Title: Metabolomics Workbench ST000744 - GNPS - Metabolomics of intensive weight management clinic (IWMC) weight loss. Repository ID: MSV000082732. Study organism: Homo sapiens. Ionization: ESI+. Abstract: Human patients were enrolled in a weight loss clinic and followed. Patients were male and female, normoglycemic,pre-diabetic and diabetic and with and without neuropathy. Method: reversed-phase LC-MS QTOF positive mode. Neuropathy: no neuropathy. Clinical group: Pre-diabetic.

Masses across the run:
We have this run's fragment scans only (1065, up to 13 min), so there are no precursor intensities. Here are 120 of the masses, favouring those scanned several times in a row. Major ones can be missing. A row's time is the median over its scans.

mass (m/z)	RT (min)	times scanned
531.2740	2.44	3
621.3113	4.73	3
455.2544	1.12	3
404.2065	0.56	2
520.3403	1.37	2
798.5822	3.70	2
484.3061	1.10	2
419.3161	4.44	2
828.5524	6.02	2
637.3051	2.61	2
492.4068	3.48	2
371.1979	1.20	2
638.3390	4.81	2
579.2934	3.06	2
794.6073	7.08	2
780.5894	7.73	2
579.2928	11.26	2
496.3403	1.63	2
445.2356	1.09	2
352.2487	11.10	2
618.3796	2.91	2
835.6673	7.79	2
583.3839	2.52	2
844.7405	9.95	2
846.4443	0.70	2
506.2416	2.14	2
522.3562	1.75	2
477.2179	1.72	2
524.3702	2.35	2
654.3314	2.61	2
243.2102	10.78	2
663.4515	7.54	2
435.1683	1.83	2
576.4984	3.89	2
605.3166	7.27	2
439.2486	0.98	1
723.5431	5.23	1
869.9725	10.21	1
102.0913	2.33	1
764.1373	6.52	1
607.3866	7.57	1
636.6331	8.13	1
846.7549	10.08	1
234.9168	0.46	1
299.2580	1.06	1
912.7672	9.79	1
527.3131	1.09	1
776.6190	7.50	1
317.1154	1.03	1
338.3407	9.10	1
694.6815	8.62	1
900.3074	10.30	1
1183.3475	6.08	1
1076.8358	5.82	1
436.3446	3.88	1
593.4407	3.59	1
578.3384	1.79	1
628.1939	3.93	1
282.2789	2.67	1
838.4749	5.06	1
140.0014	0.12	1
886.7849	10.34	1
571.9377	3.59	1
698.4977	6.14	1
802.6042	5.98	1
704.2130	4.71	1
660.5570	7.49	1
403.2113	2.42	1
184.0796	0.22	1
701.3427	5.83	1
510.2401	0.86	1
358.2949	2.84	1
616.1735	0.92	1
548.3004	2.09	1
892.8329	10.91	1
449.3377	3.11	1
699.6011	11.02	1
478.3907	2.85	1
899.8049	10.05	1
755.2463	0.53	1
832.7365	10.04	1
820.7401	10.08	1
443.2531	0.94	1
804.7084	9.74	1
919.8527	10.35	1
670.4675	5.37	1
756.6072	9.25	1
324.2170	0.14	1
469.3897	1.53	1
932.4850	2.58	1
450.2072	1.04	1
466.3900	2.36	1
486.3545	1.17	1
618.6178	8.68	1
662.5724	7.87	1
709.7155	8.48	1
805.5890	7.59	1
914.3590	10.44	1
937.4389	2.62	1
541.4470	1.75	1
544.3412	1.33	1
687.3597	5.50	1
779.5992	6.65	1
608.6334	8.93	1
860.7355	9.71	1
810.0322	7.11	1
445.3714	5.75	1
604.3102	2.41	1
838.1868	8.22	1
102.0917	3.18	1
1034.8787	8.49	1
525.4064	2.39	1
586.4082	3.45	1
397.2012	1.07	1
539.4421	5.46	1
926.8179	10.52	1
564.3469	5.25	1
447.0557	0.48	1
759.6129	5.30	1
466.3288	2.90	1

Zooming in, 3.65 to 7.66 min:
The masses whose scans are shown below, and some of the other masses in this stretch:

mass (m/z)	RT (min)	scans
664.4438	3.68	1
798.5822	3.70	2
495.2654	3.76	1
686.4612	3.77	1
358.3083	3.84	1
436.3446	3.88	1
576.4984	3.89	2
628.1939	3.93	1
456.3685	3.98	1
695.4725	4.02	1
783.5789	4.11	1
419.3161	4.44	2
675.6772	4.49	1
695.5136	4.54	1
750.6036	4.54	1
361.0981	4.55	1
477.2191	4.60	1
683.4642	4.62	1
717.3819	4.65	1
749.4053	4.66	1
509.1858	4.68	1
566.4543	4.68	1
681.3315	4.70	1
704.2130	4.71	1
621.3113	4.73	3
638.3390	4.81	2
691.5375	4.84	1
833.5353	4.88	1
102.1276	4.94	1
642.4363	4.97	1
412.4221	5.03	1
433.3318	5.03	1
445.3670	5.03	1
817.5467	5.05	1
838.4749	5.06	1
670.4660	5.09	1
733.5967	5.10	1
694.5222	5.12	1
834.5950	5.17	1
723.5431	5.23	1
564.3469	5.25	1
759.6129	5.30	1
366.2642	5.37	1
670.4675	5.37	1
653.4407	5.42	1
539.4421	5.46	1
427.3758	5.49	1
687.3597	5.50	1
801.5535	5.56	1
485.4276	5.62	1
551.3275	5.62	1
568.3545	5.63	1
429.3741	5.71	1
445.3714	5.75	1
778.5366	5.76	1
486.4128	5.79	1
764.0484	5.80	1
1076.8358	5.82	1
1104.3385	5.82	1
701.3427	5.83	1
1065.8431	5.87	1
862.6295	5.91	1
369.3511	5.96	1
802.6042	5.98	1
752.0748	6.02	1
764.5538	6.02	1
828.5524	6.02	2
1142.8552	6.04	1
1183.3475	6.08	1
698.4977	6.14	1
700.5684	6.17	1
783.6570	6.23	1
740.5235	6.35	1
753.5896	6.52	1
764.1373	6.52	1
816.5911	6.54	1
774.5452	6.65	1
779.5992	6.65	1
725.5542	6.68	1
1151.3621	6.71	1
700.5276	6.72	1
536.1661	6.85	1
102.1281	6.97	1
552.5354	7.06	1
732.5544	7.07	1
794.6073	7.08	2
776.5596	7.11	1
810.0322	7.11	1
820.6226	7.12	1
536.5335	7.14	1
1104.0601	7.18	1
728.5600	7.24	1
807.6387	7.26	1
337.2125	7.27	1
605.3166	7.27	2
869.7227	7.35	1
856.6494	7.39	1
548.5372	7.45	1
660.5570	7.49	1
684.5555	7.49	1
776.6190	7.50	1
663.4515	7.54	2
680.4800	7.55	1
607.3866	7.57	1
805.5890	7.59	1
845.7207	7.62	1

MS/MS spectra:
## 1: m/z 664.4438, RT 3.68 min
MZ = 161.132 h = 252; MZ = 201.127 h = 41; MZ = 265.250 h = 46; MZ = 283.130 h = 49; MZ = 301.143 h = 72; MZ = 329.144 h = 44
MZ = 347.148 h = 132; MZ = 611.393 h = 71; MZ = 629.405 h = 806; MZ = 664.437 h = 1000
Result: Best ion formula, uncertain: C37H62NO9+. (p = 0.64).
Fragment ions:
  m/z 664.437 C37H62NO9+ precursor
  m/z 629.405 C37H57O8+ (H2O + NH3 lost)
  m/z 611.393 C37H55O7+ (2 H2O + NH3 lost)
  m/z 347.148 C19H23O6+
  m/z 301.143 C18H21O4+
  m/z 201.127 C14H17O+
  m/z 161.132 C12H17+

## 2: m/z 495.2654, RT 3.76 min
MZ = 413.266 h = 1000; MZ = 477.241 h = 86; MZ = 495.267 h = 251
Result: Tentative formulas, best first: C30H40O4P+, score 0.58. The first would be C30H39O4P as [M+H]+.

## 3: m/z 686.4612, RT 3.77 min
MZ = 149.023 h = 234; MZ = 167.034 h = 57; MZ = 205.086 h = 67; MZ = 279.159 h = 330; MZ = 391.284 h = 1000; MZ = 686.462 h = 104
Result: Best ion formula, uncertain: C40H64NO8+. Another ion of the same compound would help confirm this. (p = 0.60).
Fragment ions:
  m/z 686.462 C40H64NO8+ precursor
  m/z 391.284 C24H39O4+
  m/z 279.159 C16H23O4+
  m/z 205.086 C12H13O3+
  m/z 167.034 C8H7O4+
  m/z 149.023 C8H5O3+

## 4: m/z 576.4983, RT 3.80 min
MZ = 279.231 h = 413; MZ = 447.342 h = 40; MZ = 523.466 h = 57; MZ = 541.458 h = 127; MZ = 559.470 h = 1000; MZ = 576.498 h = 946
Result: C36H66NO4+; most likely C36H62O4 as [M+NH4]+. No structure assigned. (p = 0.74).
Chance of each structure for C36H62O4 [M+NH4]+:
  CCCCCC1C=CC2C(C=CC(CCCCCCCC(=O)O)C2CCCCCCCC(=O)O)C1CCCCC (9%)
  CCCCCC=CCC=CCC=CCC=CCCCC(=O)OCCCCCCCCCCCCCCCC(=O)O (3%)
  something else (88%)
Fragment ions:
  m/z 576.498 C36H66NO4+ precursor
  m/z 559.470 C36H63O4+ (NH3 lost)
  m/z 541.458 C36H61O3+ (H2O + NH3 lost)
  m/z 279.231 C18H31O2+

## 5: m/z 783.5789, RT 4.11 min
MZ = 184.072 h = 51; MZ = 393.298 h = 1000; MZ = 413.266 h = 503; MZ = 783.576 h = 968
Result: C46H80NaO8+; most likely C46H80O8 as [M+Na]+. No structure assigned. (p = 0.83)

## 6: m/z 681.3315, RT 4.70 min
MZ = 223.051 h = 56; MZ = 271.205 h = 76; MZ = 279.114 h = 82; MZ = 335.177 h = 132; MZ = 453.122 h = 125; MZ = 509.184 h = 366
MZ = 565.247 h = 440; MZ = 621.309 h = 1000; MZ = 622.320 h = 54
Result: Mass differences fit C2H4O2 to 621.309. Tentative formulas, best first: C29H54NaO16+, score 0.66. The first would be C29H54O16 as [M+Na]+. Assuming C29H54NaO16+: assigned product ions: 565.247 C23H42NaO14+, 509.184 C19H34NaO14+, 453.122 C15H26NaO14+, 271.205 C19H27O+.

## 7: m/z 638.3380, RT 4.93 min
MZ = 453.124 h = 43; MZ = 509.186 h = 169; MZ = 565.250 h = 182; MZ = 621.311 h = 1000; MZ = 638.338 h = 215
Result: Best ion formula, uncertain: C33H54NO7P2+. (p = 0.59).
Chance of each structure for C33H50O7P2 [M+NH4]+:
  CC(C)(C)c1ccc(OP2OCC3(CO2)COP(=O)(Oc2ccc(C(C)(C)C)cc2C(C)(C)C)OC3)c(C(C)(C)C)c1 (39%)
  something else (61%)
Fragment ions:
  m/z 638.338 C33H54NO7P2+ precursor
  m/z 621.311 C33H51O7P2+ (NH3 lost)
  m/z 509.186 C25H35O7P2+
  m/z 453.124 C21H27O7P2+

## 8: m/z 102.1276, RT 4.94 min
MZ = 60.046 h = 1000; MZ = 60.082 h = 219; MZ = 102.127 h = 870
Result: Best ion formula, uncertain: C6H16N+. Some main peaks are unassigned, so the spectrum may be mixed.

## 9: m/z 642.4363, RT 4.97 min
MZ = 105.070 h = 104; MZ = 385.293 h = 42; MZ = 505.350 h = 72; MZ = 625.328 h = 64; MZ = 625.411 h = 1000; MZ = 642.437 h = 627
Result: Best ion formula, uncertain: C38H60NO7+. (p = 0.51).
Chance of each structure for C38H56O7 [M+NH4]+:
  CCCCCCCCCCCCCCCC(=O)OCC(O)C1OC(c2ccc(C)cc2)OC2COC(c3ccc(C)cc3)OC21 (in silico) (10%)
  something else (90%)
Fragment ions:
  m/z 642.437 C38H60NO7+ precursor
  m/z 625.411 C38H57O7+ (NH3 lost)
  m/z 505.350 C30H49O6+
  m/z 385.293 C22H41O5+
  m/z 105.070 C8H9+

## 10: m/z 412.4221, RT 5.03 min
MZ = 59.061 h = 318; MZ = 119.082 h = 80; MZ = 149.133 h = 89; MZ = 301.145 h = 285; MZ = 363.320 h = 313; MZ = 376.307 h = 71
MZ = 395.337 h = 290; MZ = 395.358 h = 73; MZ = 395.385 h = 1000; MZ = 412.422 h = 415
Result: Small ions: 149.133 C11H17+, 59.061 C2H7N2+.

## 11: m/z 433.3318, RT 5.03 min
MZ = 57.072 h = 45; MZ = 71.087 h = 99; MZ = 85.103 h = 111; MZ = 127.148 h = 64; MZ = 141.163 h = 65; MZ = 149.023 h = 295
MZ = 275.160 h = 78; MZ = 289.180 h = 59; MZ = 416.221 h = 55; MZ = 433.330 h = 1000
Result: C27H45O4+; most likely C27H44O4 as [M+H]+. No structure assigned. A better scan would help confirm this. (p = 0.92).
Chance of each structure for C27H44O4 [M+H]+:
  2-O-decyl 1-O-nonyl benzene-1,2-dicarboxylate, CCCCCCCCCCOC(=O)c1ccccc1C(=O)OCCCCCCCCC (13%)
  something else (87%)
Fragment ions:
  m/z 433.330 C27H45O4+ precursor
  m/z 289.180 C18H25O3+
  m/z 149.023 C8H5O3+
  m/z 141.163 C10H21+
  m/z 127.148 C9H19+

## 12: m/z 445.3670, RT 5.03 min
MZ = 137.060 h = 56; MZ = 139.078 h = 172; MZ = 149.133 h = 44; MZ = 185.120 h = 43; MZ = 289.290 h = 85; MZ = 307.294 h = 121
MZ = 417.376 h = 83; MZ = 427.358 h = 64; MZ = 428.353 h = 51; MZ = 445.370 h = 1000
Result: Small ions: 137.060 C8H9O2+.

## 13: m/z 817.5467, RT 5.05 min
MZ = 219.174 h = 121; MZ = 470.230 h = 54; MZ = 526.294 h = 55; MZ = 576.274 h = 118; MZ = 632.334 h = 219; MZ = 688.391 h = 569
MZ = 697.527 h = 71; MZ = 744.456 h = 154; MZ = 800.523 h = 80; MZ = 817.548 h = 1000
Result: Best ion formula, uncertain: C48H73N4O7+. A better scan would help confirm this. (p = 0.71).
Fragment ions:
  m/z 817.548 C48H73N4O7+ precursor
  m/z 744.456 C44H62N3O7+ (C4H11N lost)
  m/z 688.391 C40H54N3O7+
  m/z 632.334 C36H46N3O7+
  m/z 526.294 C34H40NO4+
  m/z 219.174 C15H23O+

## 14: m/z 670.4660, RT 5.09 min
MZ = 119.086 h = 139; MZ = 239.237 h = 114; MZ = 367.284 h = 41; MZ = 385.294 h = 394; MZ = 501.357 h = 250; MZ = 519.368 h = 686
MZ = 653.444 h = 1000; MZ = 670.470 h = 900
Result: Best ion formula, uncertain: C40H64NO7+. (p = 0.62).
Fragment ions:
  m/z 670.470 C40H64NO7+ precursor
  m/z 519.368 C31H51O6+
  m/z 501.357 C31H49O5+
  m/z 385.294 C22H41O5+
  m/z 367.284 C22H39O4+
  m/z 239.237 C16H31O+
  m/z 119.086 C9H11+

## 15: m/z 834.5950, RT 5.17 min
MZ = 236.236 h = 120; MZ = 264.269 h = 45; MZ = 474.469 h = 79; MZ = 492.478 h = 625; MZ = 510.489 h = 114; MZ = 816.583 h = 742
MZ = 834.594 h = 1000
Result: A weak lead: Hex2Cer 32:1;O2, C44H83NO13, [M+H]+. (p = 0.57).
Fragment ions:
  m/z 834.594 C44H84NO13+ precursor
  m/z 816.583 C44H82NO12+ (H2O lost)
  m/z 510.489 C32H64NO3+
  m/z 492.478 C32H62NO2+
  m/z 264.269 C18H34N+
  m/z 236.236 C16H30N+

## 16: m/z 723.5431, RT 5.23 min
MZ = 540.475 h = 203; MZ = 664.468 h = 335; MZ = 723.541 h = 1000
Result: A weak lead: SM 34:2;O2, C39H77N2O6P, [M+Na]+. (p = 0.55).
Fragment ions:
  m/z 723.541 C39H77N2NaO6P+ precursor
  m/z 664.468 C36H68NNaO6P+ (C3H9N lost)

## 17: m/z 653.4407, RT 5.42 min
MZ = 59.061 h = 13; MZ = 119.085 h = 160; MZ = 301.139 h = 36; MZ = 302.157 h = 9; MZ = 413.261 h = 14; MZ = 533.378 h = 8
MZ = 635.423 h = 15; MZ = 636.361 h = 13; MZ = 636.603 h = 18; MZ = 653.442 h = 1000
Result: Best ion formula, uncertain: C40H61O7+. Another ion of the same compound would help confirm this. (p = 0.83).
Fragment ions:
  m/z 653.442 C40H61O7+ precursor
  m/z 533.378 C39H49O+
  m/z 119.085 C9H11+

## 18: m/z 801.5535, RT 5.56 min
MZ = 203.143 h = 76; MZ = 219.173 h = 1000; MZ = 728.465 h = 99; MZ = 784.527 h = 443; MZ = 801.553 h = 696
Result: Tentatively Irganox 3114, CC(C)(C)c1cc(Cn2c(=O)n(Cc3cc(C(C)(C)C)c(O)c(C(C)(C)C)c3)c(=O)n(Cc3cc(C(C)(C)C)c(O)c(C(C)(C)C)c3)c2=O)cc(C(C)(C)C)c1O (C48H69N3O6, [M+NH4]+). (p = 0.66).
Chance of each structure for C48H69N3O6 [M+NH4]+:
  Irganox 3114, CC(C)(C)c1cc(Cn2c(=O)n(Cc3cc(C(C)(C)C)c(O)c(C(C)(C)C)c3)c(=O)n(Cc3cc(C(C)(C)C)c(O)c(C(C)(C)C)c3)c2=O)cc(C(C)(C)C)c1O (66%)
  something else (34%)
Fragment ions:
  m/z 801.553 C48H73N4O6+ precursor
  m/z 784.527 C48H70N3O6+ (NH3 lost)
  m/z 728.465 C44H62N3O6+ (C4H11N lost)
  m/z 219.173 C15H23O+
  m/z 203.143 C14H19O+

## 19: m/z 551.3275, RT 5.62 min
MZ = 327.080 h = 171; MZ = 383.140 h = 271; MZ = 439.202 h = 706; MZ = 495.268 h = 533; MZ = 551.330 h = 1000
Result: Tentatively bis(2,4-ditert-butylphenyl) phenyl phosphate, CC(C)(C)c1ccc(OP(=O)(Oc2ccccc2)Oc2ccc(C(C)(C)C)cc2C(C)(C)C)c(C(C)(C)C)c1 (C34H47O4P, [M+H]+). (p = 0.55). Likely class: Organic phosphoric acids and derivatives.
Chance of each structure for C34H47O4P [M+H]+:
  bis(2,4-ditert-butylphenyl) phenyl phosphate, CC(C)(C)c1ccc(OP(=O)(Oc2ccccc2)Oc2ccc(C(C)(C)C)cc2C(C)(C)C)c(C(C)(C)C)c1 (55%)
  something else (45%)
Fragment ions:
  m/z 551.330 C34H48O4P+ precursor
  m/z 439.202 C26H32O4P+
  m/z 383.140 C22H24O4P+

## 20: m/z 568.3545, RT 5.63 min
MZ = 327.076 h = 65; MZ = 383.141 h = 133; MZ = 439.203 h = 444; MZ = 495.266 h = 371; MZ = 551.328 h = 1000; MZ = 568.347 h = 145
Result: Appears at about the same time as scan 19, and the two masses fit one molecule, C34H47O4P, as [M+H]+ there and [M+NH4]+ here. The ion is then C34H51NO4P+.
Chance of each structure for C34H47O4P [M+NH4]+:
  bis(2,4-ditert-butylphenyl) phenyl phosphate, CC(C)(C)c1ccc(OP(=O)(Oc2ccccc2)Oc2ccc(C(C)(C)C)cc2C(C)(C)C)c(C(C)(C)C)c1 (22%)
  CC(C)(C)c1ccc(OP(=O)(Oc2ccc(C(C)(C)C)cc2)Oc2ccc(C(C)(C)C)cc2C(C)(C)C)cc1 (in silico) (12%)
  something else (66%)
Fragment ions:
  m/z 568.347 C34H51NO4P+ precursor
  m/z 551.328 C34H48O4P+ (NH3 lost)
  m/z 495.266 C30H40O4P+ (C4H11N lost)
  m/z 439.203 C26H32O4P+
  m/z 383.141 C22H24O4P+
  m/z 327.076 C18H16O4P+

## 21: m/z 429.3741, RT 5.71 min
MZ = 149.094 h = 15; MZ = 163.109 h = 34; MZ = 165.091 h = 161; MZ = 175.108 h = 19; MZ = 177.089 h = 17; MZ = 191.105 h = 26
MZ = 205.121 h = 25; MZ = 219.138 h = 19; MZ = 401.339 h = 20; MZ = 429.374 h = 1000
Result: Tentative formulas, best first: C29H49O2+, score 0.65. Assuming C29H49O2+: fragment formulas: 401.339 C27H45O2+, 219.138 C14H19O2+, 205.121 C13H17O2+, 165.091 C10H13O2+.

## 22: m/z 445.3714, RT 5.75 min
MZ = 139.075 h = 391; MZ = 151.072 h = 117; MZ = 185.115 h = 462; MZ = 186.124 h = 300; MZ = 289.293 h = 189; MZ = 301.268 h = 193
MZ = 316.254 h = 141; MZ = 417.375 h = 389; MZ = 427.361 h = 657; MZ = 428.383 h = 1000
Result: Mass differences fit H2O to 427.361, CO to 417.375.

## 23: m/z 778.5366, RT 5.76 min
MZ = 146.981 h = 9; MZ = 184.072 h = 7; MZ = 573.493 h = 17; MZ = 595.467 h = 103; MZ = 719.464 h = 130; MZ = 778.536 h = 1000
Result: Best ion formula, uncertain: C42H78NNaO8P+. (p = 0.51).
Fragment ions:
  m/z 778.536 C42H78NNaO8P+ precursor
  m/z 719.464 C39H69NaO8P+ (C3H9N lost)
  m/z 146.981 C2H5NaO4P+

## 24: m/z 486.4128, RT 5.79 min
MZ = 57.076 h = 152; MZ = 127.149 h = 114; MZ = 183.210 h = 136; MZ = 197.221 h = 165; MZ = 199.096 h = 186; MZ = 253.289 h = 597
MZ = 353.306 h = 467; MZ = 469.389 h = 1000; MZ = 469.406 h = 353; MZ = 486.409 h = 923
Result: No confident match or formula.

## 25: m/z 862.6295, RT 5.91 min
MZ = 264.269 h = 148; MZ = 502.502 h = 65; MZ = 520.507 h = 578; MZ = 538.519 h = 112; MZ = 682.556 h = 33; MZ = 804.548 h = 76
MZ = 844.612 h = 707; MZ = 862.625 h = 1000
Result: A weak lead: Hex2Cer 34:1;O2, C46H87NO13, [M+H]+. (p = 0.67).
Fragment ions:
  m/z 862.625 C46H88NO13+ precursor
  m/z 844.612 C46H86NO12+ (H2O lost)
  m/z 804.548 C42H78NO13+ (C4H10 lost)
  m/z 538.519 C34H68NO3+
  m/z 520.507 C34H66NO2+
  m/z 264.269 C18H34N+

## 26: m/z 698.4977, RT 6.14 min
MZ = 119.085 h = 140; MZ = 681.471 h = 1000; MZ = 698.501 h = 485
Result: Best ion formula, uncertain: C42H68NO7+. (p = 0.58).
Chance of each structure for C42H64O7 [M+NH4]+:
  CCCCCCCCCCCCCCCCCC(=O)OCC(O)C1OC(c2ccc(C)c(C)c2)OC2COC(c3ccc(C)c(C)c3)OC21 (14%)
  something else (86%)
Fragment ions:
  m/z 698.501 C42H68NO7+ precursor
  m/z 681.471 C42H65O7+ (NH3 lost)
  m/z 119.085 C9H11+

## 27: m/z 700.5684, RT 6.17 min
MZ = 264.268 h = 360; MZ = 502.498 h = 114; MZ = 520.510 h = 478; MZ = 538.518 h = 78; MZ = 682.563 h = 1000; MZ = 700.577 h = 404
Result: Best ion formula, uncertain: C40H78NO8+. A better scan would help confirm this. (p = 0.60).
Fragment ions:
  m/z 700.577 C40H78NO8+ precursor
  m/z 682.563 C40H76NO7+ (H2O lost)
  m/z 538.518 C34H68NO3+
  m/z 520.510 C34H66NO2+
  m/z 502.498 C34H64NO+
  m/z 264.268 C18H34N+

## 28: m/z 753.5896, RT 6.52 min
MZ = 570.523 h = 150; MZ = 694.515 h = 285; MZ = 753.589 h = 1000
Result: Best ion formula, uncertain: C41H83N2NaO6P+. (p = 0.68).
Fragment ions:
  m/z 753.589 C41H83N2NaO6P+ precursor
  m/z 694.515 C38H74NNaO6P+ (C3H9N lost)

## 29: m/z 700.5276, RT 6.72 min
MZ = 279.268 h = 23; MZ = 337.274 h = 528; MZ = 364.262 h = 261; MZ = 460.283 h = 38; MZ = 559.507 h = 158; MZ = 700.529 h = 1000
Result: A weak lead: PE O-34:3, C39H74NO7P, [M+H]+. (p = 0.58).
Fragment ions:
  m/z 700.529 C39H75NO7P+ precursor
  m/z 559.507 C37H67O3+
  m/z 460.283 C23H43NO6P+
  m/z 337.274 C21H37O3+
  m/z 279.268 C19H35O+

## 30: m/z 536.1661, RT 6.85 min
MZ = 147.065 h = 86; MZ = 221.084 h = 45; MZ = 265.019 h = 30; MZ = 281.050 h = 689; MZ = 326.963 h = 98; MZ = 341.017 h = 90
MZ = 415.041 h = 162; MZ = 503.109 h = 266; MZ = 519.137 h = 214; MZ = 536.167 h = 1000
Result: Reads as siloxane background ion. (p = 0.95)

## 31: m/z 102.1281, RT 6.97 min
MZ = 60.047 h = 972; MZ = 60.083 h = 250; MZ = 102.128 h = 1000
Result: Best ion formula, uncertain: C6H16N+.

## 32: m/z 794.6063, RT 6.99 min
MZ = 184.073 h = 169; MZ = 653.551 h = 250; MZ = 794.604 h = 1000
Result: C46H85NO7P+; most likely C46H84NO7P as [M+H]+. No structure assigned. (p = 0.82). Likely class: Glycerophospholipids.
Fragment ions:
  m/z 794.604 C46H85NO7P+ precursor
  m/z 653.551 C43H73O4+
  m/z 184.073 C5H15NO4P+

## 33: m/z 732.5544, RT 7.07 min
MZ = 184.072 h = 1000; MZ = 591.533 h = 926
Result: Composition C40H79NO8P+; not identified further. (p = 0.97). Likely class: Glycerophospholipids. A better scan would help confirm this.
Fragment ions:
  m/z 591.533 C38H71O4+
  m/z 184.072 C5H15NO4P+

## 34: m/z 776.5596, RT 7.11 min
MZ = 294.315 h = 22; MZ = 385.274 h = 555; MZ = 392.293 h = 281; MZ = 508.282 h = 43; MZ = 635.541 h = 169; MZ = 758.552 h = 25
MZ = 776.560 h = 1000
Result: A weak lead: PE O-40:7, C45H78NO7P, [M+H]+. (p = 0.51).
Fragment ions:
  m/z 776.560 C45H79NO7P+ precursor
  m/z 635.541 C43H71O3+
  m/z 508.282 C27H43NO6P+
  m/z 385.274 C25H37O3+
  m/z 294.315 C20H40N+

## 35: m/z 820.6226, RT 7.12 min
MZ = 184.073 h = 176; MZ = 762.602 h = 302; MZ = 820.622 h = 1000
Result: Best ion formula, uncertain: C48H87NO7P+.

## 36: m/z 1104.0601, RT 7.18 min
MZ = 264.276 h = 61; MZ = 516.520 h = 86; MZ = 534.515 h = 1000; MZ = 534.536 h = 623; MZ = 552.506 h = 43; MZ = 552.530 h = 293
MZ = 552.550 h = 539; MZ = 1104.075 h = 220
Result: Best ion formula, uncertain: C70H139N2O6+. A better scan would help confirm this. Some main peaks are unassigned, so the spectrum may be mixed.

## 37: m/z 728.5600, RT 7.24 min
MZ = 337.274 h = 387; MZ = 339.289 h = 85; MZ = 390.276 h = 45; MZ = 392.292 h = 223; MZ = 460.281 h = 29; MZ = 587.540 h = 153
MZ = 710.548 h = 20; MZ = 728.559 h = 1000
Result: A weak lead: PE O-36:3, C41H78NO7P, [M+H]+. (p = 0.52).
Fragment ions:
  m/z 728.559 C41H79NO7P+ precursor
  m/z 710.548 C41H77NO6P+ (H2O lost)
  m/z 587.540 C39H71O3+
  m/z 460.281 C23H43NO6P+
  m/z 339.289 C21H39O3+
  m/z 337.274 C21H37O3+

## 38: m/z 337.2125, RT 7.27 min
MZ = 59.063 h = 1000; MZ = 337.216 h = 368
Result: Best ion formula, uncertain: C18H29N2O4+. Some main peaks are unassigned, so the spectrum may be mixed.

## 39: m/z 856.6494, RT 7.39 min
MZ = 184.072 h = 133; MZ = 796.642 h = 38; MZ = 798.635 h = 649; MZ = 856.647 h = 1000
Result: Best ion formula, uncertain: C45H92N3NaO8P+. Another ion of the same compound would help confirm this. (p = 0.59).
Fragment ions:
  m/z 856.647 C45H92N3NaO8P+ precursor
  m/z 798.635 C44H90NNaO7P+ (CH2N2O lost)

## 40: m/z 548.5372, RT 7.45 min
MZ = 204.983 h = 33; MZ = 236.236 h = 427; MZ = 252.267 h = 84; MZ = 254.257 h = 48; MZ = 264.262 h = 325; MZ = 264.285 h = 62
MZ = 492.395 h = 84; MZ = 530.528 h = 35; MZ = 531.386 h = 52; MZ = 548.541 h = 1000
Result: A weak lead: Cer 36:1;O2, C36H71NO3, [M+H-H2O]+.

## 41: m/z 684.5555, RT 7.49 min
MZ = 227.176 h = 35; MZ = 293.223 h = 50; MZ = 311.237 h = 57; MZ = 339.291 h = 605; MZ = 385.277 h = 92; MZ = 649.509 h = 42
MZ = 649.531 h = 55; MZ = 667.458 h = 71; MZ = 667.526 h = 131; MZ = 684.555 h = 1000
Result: Best ion formula, uncertain: C43H74NO5+. A better scan would help confirm this. (p = 0.73).
Fragment ions:
  m/z 684.555 C43H74NO5+ precursor
  m/z 667.526 C43H71O5+ (NH3 lost)
  m/z 339.291 C24H37N+•
  m/z 311.237 C22H31O+

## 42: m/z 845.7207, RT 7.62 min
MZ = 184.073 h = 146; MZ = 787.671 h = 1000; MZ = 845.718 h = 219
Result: Best ion formula, uncertain: C48H97N2O9+. Another ion of the same compound would help confirm this. (p = 0.56).
Fragment ions:
  m/z 845.718 C48H97N2O9+ precursor
  m/z 787.671 C45H91N2O8+ (C3H6O lost)

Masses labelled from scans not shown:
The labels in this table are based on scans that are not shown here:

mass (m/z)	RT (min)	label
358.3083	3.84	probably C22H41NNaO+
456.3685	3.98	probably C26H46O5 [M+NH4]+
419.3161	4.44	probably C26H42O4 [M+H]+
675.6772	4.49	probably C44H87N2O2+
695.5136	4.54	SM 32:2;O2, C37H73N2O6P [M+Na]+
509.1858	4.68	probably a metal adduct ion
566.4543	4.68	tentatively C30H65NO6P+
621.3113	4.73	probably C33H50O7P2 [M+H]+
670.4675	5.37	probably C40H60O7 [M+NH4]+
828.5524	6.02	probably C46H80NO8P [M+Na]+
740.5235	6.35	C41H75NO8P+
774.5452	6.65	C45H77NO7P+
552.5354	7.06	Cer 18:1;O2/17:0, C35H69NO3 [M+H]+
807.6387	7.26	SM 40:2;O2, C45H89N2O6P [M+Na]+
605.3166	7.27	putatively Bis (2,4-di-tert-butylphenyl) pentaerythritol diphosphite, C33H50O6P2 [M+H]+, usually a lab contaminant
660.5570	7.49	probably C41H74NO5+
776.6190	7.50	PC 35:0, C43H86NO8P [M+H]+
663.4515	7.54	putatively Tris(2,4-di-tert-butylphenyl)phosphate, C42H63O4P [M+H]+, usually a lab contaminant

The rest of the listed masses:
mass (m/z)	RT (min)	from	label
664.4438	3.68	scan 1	tentatively C37H62NO9+
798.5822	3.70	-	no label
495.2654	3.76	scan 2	no label
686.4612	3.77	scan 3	tentatively C40H64NO8+
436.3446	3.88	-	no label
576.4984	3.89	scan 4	probably C36H62O4 [M+NH4]+
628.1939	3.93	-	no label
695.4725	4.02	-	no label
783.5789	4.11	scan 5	probably C46H80O8 [M+Na]+
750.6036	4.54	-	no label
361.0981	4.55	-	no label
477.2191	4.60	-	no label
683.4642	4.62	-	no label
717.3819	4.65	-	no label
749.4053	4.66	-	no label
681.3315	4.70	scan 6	no label
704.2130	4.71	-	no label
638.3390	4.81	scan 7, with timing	probably [M+NH4]+ of the molecule that gives 621.3113 (C33H50O7P2)
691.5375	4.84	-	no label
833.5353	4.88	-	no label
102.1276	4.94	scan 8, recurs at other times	tentatively C6H16N+ (the spectrum may be mixed) (perhaps background, or a peak's tail)
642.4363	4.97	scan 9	tentatively C38H60NO7+
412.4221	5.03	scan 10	no label
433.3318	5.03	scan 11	probably C27H44O4 [M+H]+
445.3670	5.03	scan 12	no label
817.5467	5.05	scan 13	tentatively C48H73N4O7+
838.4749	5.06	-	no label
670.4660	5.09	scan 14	tentatively C40H64NO7+
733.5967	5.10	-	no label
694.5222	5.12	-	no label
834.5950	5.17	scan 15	tentatively Hex2Cer 32:1;O2, C44H83NO13 [M+H]+
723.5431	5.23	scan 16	tentatively SM 34:2;O2, C39H77N2O6P [M+Na]+
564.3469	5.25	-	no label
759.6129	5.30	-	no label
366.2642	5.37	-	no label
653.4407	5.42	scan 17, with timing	probably [M+H]+ of the molecule that gives 670.4675 (C40H60O7)
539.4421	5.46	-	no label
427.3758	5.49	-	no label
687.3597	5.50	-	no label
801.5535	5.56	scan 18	tentatively Irganox 3114, C48H69N3O6 [M+NH4]+, usually a lab contaminant
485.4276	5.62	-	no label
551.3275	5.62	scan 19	tentatively bis(2,4-ditert-butylphenyl) phenyl phosphate, C34H47O4P [M+H]+, usually a lab contaminant
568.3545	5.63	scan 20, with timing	probably [M+NH4]+ of the molecule that gives 551.3275 (tentatively bis(2,4-ditert-butylphenyl) phenyl phosphate), usually a lab contaminant
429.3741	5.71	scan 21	no label
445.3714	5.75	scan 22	no label
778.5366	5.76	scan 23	tentatively C42H78NNaO8P+
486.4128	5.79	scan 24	no label
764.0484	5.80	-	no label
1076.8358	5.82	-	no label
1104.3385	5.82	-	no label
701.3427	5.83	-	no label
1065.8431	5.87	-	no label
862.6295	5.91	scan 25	tentatively Hex2Cer 34:1;O2, C46H87NO13 [M+H]+
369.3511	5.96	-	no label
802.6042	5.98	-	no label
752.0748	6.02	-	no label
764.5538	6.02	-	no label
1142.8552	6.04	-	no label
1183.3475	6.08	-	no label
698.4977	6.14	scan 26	tentatively C42H68NO7+
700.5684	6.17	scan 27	tentatively C40H78NO8+
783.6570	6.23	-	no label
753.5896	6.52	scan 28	tentatively C41H83N2NaO6P+
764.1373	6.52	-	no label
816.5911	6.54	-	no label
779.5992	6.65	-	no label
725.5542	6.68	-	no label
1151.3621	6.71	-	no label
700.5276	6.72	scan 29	tentatively PE O-34:3, C39H74NO7P [M+H]+
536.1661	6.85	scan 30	probably a siloxane background ion
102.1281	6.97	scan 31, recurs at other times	tentatively C6H16N+ (perhaps background, or a peak's tail)
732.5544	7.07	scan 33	probably C40H79NO8P+
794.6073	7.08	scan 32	probably C46H84NO7P [M+H]+
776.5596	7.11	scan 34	tentatively PE O-40:7, C45H78NO7P [M+H]+
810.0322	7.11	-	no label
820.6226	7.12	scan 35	tentatively C48H87NO7P+
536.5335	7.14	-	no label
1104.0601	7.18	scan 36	tentatively C70H139N2O6+ (the spectrum may be mixed)
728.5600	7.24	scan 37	tentatively PE O-36:3, C41H78NO7P [M+H]+
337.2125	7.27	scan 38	tentatively C18H29N2O4+ (the spectrum may be mixed)
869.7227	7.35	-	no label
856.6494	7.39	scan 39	tentatively C45H92N3NaO8P+
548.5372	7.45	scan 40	tentatively Cer 36:1;O2, C36H71NO3 [M+H-H2O]+
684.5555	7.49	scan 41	tentatively C43H74NO5+
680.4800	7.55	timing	probably [M+NH4]+ of the molecule that gives 663.4515 (putatively Tris(2,4-di-tert-butylphenyl)phosphate), usually a lab contaminant
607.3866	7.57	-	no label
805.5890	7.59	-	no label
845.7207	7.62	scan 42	tentatively C48H97N2O9+

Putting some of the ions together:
- At 4.73 min, 2 masses probably come from one molecule, C33H50O7P2: 621.3113 [M+H]+ and 638.3390 [M+NH4]+.
- At 5.37 min, 2 masses probably come from one molecule, C40H60O7: 670.4675 [M+NH4]+ and 653.4407 [M+H]+.
- At 5.62 min, 2 masses probably come from one molecule, tentatively bis(2,4-ditert-butylphenyl) phenyl phosphate (C34H47O4P), usually a lab contaminant: 551.3275 [M+H]+ and 568.3545 [M+NH4]+.
- At 7.54 min, 2 masses probably come from one molecule, putatively Tris(2,4-di-tert-butylphenyl)phosphate (C42H63O4P), usually a lab contaminant: 663.4515 [M+H]+ and 680.4800 [M+NH4]+.